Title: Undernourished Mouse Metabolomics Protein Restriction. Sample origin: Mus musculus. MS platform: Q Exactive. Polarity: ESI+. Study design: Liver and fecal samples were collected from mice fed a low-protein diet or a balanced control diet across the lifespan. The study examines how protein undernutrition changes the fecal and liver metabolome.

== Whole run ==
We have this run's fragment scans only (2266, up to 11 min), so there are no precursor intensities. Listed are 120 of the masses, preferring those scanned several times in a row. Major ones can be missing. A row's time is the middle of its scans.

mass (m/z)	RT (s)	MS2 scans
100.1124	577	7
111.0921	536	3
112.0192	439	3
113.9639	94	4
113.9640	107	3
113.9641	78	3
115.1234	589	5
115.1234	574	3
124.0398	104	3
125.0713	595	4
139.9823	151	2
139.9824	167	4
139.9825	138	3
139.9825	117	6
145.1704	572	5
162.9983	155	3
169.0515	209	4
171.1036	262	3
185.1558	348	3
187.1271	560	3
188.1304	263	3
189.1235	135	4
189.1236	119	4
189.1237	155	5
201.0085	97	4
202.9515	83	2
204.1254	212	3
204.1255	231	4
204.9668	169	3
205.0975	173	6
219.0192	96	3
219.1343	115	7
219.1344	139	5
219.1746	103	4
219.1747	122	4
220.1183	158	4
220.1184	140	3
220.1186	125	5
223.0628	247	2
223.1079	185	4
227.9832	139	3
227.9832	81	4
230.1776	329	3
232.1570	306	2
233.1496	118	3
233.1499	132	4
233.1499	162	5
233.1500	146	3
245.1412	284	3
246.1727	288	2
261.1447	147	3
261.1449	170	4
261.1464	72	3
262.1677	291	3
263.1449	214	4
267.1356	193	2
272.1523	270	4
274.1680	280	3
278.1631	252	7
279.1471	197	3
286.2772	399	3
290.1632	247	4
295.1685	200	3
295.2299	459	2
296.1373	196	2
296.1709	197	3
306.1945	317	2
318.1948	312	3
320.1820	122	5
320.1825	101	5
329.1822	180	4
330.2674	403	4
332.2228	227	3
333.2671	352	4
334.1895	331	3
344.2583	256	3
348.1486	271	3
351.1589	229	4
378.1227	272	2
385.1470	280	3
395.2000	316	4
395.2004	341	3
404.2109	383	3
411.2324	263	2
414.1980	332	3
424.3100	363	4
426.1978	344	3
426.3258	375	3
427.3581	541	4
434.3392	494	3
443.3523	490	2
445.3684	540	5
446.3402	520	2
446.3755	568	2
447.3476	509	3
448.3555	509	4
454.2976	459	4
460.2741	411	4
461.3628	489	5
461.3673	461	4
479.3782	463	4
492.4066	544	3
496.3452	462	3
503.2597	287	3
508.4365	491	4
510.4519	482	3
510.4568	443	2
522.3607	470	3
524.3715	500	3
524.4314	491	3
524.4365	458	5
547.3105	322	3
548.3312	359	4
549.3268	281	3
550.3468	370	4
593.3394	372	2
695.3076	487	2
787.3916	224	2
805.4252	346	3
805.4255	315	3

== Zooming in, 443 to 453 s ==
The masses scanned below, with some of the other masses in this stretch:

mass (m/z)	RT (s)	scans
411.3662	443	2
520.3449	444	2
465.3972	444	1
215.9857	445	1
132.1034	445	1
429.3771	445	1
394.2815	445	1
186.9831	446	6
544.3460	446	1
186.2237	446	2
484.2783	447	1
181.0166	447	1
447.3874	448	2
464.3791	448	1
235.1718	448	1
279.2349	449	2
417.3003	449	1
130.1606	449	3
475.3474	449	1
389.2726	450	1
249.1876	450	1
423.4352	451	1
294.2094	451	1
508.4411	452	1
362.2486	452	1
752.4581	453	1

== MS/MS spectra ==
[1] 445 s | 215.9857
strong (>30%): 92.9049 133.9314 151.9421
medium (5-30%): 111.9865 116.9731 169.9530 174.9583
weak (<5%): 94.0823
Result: Reads as inorganic or metal-containing ion.

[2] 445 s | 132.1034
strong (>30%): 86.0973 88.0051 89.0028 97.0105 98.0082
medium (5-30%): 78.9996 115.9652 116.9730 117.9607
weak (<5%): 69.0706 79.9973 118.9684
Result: The ion is C6H14NO2+. This scan alone may not settle the call. Some main peaks are unassigned, so the spectrum may be mixed.

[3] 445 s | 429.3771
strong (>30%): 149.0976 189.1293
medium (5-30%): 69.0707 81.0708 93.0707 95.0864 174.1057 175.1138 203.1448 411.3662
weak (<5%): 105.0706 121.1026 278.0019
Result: Ion formula probably C29H49O2+. This scan alone may not settle the call.
Structure candidates for C29H48O2 [M+H]+, most likely first:
- CC(C)=CCCC(C)CCCC(C)CCCC1(C)CCc2c(C)c(O)c(C)c(C)c2O1: 8%
- Cc1cc(C)c2c(c1C)OC(C)(CCCC(C)CCCC(C)CCCC1(C)CO1)CC2 (in silico): 5%
- Cc1cc(C)c2c(c1C)OC(C)(CCCC(C)CCCC(C)CCCC(C)C=O)CC2 (in silico): 3%
- something else: 84%
Assigned peaks:
- 69.0707: C5H9+
- 81.0708: C6H9+
- 93.0707: C7H9+
- 95.0864: C7H11+
- 121.1026: C9H13+
- 149.0976: C10H13O+
- 175.1138: C12H15O+
- 189.1293: C13H17O+
- 203.1448: C14H19O+
- 411.3662: C29H47O+ (H2O lost)

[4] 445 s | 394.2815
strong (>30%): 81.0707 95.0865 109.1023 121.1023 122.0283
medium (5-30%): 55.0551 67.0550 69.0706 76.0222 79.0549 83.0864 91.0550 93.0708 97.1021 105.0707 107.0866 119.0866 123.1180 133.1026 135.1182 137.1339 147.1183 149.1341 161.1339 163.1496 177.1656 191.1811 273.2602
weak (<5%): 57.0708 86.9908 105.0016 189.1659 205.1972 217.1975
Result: [M+H]+ of C23H39NO2S; best candidate, uncertain: S-geranylgeranyl-cysteine, CC(C)=CCCC(C)=CCCC(C)=CCCC(C)=CCSCC(N)C(=O)O. Likely class: Prenol lipids.
Structure candidates for C23H39NO2S [M+H]+, most likely first:
- S-geranylgeranyl-cysteine, CC(C)=CCCC(C)=CCCC(C)=CCCC(C)=CCSCC(N)C(=O)O: 59%
- CC(C)=CCCC(C)=CCC(C=C(C)CCC=C(C)C)SCC(N)C(=O)O: 6%
- CC(C)=CCCC(C)=CCCC(C)=CCCC(C)=CCNC(CS)C(=O)O: 5%
- CC(C)=CCCC(C)=CCCC(C)=CCCC(C)=CCOC(=O)C(N)CS: 3%
- something else: 27%
Assigned peaks:
- 55.0551: C4H7+
- 57.0708: C4H9+
- 67.0550: C5H7+
- 69.0706: C5H9+
- 76.0222: C2H6NS+
- 79.0549: C6H7+
- 81.0707: C6H9+
- 83.0864: C6H11+
- 91.0550: C7H7+
- 93.0708: C7H9+
- 95.0865: C7H11+
- 97.1021: C7H13+
- 105.0016: C3H5O2S+
- 105.0707: C8H9+
- 107.0866: C8H11+
- 109.1023: C8H13+
- 119.0866: C9H11+
- 121.1023: C9H13+
- 122.0283: C3H8NO2S+
- 123.1180: C9H15+
- 133.1026: C10H13+
- 135.1182: C10H15+
- 137.1339: C10H17+
- 147.1183: C11H15+
- 149.1341: C11H17+
- 161.1339: C12H17+
- 163.1496: C12H19+
- 177.1656: C13H21+
- 191.1811: C14H23+
- 205.1972: C15H25+

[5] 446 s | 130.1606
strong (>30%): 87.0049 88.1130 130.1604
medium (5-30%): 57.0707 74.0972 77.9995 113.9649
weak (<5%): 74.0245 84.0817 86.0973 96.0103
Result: The ion is C8H20N+. This scan alone may not settle the call.

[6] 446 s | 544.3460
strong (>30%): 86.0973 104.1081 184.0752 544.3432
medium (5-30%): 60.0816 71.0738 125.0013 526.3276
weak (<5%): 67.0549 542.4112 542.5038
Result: A weak lead: LPC 20:4, C28H50NO7P, [M+H]+.
Assigned peaks:
- 60.0816: C3H10N+
- 67.0549: C5H7+
- 86.0973: C5H12N+
- 104.1081: C5H14NO+
- 125.0013: C2H6O4P+
- 526.3276: C28H49NO6P+ (H2O lost)
- 544.3432: precursor

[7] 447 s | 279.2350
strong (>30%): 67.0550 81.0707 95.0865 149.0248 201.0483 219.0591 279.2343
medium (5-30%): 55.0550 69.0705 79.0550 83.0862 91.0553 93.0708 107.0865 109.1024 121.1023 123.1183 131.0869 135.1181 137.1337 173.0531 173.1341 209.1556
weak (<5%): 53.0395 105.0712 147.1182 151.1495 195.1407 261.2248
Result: The ion is C18H31O2+. Likely class: Fatty Acyls. This scan alone may not settle the call.
Assigned peaks:
- 55.0550: C4H7+
- 67.0550: C5H7+
- 69.0705: C5H9+
- 79.0550: C6H7+
- 81.0707: C6H9+
- 83.0862: C6H11+
- 91.0553: C7H7+
- 93.0708: C7H9+
- 95.0865: C7H11+
- 105.0712: C8H9+
- 107.0865: C8H11+
- 109.1024: C8H13+
- 121.1023: C9H13+
- 123.1183: C9H15+
- 131.0869: C10H11+
- 135.1181: C10H15+
- 137.1337: C10H17+
- 151.1495: C11H19+
- 195.1407: C12H19O2+ (C6H12 lost)
- 209.1556: C13H21O2+ (C5H10 lost)
- 279.2343: precursor

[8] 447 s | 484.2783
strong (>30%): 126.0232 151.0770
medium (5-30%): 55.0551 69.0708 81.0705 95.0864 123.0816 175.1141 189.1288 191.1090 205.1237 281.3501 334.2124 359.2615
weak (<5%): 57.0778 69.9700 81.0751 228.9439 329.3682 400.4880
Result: Fragments with one fitting formula: 95.0864 C7H11+, 81.0705 C6H9+, 69.0708 C5H9+, 55.0551 C4H7+. Ranked ion formulas (unconfirmed): C25H43NO6P+ 0.08. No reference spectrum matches.

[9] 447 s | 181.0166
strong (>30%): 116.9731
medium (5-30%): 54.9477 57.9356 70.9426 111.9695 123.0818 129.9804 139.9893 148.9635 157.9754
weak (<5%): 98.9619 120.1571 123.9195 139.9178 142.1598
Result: Reads as inorganic or metal-containing ion.

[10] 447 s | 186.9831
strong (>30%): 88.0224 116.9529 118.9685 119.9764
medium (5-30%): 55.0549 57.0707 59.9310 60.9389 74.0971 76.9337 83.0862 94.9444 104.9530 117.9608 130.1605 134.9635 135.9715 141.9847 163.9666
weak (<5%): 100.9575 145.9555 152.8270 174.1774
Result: Reads as inorganic or metal-containing ion.

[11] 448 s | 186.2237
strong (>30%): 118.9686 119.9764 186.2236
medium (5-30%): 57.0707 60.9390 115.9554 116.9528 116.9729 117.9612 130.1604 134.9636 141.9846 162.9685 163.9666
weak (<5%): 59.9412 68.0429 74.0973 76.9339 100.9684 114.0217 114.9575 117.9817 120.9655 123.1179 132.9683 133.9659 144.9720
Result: The ion is C12H28N+. This scan alone may not settle the call.

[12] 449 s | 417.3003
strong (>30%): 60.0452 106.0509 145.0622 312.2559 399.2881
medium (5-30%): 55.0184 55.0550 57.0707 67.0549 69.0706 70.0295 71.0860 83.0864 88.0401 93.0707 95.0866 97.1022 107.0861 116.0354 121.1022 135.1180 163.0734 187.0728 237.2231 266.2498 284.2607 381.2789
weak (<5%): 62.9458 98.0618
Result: Likely formula C21H40N2O6 ([M+H]+, ion C21H41N2O6+). Likely class: Carboxylic acids and derivatives. This scan alone may not settle the call.
Structure candidates for C21H40N2O6 [M+H]+, most likely first:
- CCCCCCCCCCCCCC(O)CC(=O)NCC(=O)NC(CO)C(=O)O (in silico): 12%
- CC(C)CCCCCCCCCCC(O)CC(=O)NCC(=O)NC(CO)C(=O)O (in silico): 5%
- something else: 83%
Assigned peaks:
- 55.0184: C3H3O+
- 55.0550: C4H7+
- 57.0707: C4H9+
- 60.0452: C2H6NO+
- 67.0549: C5H7+
- 69.0706: C5H9+
- 70.0295: C3H4NO+
- 71.0860: C5H11+
- 83.0864: C6H11+
- 88.0401: C3H6NO2+
- 93.0707: C7H9+
- 95.0866: C7H11+
- 97.1022: C7H13+
- 98.0618: C5H8NO+
- 106.0509: C3H8NO3+
- 107.0861: C8H11+
- 116.0354: C4H6NO3+
- 121.1022: C9H13+
- 135.1180: C10H15+
- 145.0622: C5H9N2O3+
- 163.0734: C5H11N2O4+
- 187.0728: C7H11N2O4+
- 237.2231: C16H29O+
- 266.2498: C17H32NO+
- 284.2607: C17H34NO2+
- 312.2559: C18H34NO3+
- 381.2789: C21H37N2O4+ (2 H2O lost)
- 399.2881: C21H39N2O5+ (H2O lost)

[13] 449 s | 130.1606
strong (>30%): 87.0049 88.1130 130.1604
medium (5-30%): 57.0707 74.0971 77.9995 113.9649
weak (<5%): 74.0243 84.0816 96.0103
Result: The ion is C8H20N+. This scan alone may not settle the call.

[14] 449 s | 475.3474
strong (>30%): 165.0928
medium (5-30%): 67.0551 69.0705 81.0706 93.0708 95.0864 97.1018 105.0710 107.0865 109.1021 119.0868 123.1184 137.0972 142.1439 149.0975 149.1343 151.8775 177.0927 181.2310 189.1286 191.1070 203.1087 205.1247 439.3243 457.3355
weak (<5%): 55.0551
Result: The ion is C29H47O5+. Likely class: Prenol lipids.
Assigned peaks:
- 55.0551: C4H7+
- 67.0551: C5H7+
- 69.0705: C5H9+
- 81.0706: C6H9+
- 93.0708: C7H9+
- 95.0864: C7H11+
- 97.1018: C7H13+
- 105.0710: C8H9+
- 107.0865: C8H11+
- 109.1021: C8H13+
- 119.0868: C9H11+
- 123.1184: C9H15+
- 137.0972: C9H13O+
- 149.0975: C10H13O+
- 149.1343: C11H17+
- 165.0928: C10H13O2+
- 177.0927: C11H13O2+
- 189.1286: C13H17O+
- 191.1070: C12H15O2+
- 203.1087: C13H15O2+
- 205.1247: C13H17O2+
- 439.3243: C29H43O3+ (2 H2O lost)
- 457.3355: C29H45O4+ (H2O lost)

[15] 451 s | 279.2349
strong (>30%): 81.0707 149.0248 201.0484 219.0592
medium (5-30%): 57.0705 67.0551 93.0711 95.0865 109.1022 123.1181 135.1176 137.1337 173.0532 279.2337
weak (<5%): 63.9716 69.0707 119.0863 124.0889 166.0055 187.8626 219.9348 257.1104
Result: The ion is C18H31O2+.

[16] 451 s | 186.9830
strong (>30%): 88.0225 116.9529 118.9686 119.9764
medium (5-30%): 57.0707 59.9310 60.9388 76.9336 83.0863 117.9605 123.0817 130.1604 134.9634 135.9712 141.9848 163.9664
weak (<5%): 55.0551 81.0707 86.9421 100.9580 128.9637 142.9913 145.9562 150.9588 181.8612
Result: Reads as inorganic or metal-containing ion.

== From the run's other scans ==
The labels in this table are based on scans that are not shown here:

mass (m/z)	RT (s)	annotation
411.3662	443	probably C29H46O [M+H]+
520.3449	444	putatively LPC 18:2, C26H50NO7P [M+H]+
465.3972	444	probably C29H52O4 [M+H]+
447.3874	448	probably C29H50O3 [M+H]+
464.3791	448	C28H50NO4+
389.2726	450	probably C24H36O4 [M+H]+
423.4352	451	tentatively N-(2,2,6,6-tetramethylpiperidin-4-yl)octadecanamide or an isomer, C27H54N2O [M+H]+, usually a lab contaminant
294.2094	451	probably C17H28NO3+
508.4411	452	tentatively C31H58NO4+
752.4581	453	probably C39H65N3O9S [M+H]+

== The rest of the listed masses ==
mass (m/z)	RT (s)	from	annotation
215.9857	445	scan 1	probably an inorganic or metal-containing ion
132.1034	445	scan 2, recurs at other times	probably C6H14NO2+ (the spectrum may be mixed) (perhaps background, or a peak's tail)
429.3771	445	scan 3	tentatively C29H49O2+
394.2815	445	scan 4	tentatively S-geranylgeranyl-cysteine, C23H39NO2S [M+H]+
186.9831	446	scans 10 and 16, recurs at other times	probably an inorganic or metal-containing ion (perhaps background, or a peak's tail)
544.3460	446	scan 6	tentatively LPC 20:4, C28H50NO7P [M+H]+
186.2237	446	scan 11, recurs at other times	probably C12H28N+ (perhaps background, or a peak's tail)
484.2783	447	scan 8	no label
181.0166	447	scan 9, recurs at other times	probably an inorganic or metal-containing ion (perhaps background, or a peak's tail)
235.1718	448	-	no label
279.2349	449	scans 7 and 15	probably C18H31O2+
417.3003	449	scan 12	probably C21H40N2O6 [M+H]+
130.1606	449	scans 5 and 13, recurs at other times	probably C8H20N+ (perhaps background, or a peak's tail)
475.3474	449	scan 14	C29H47O5+
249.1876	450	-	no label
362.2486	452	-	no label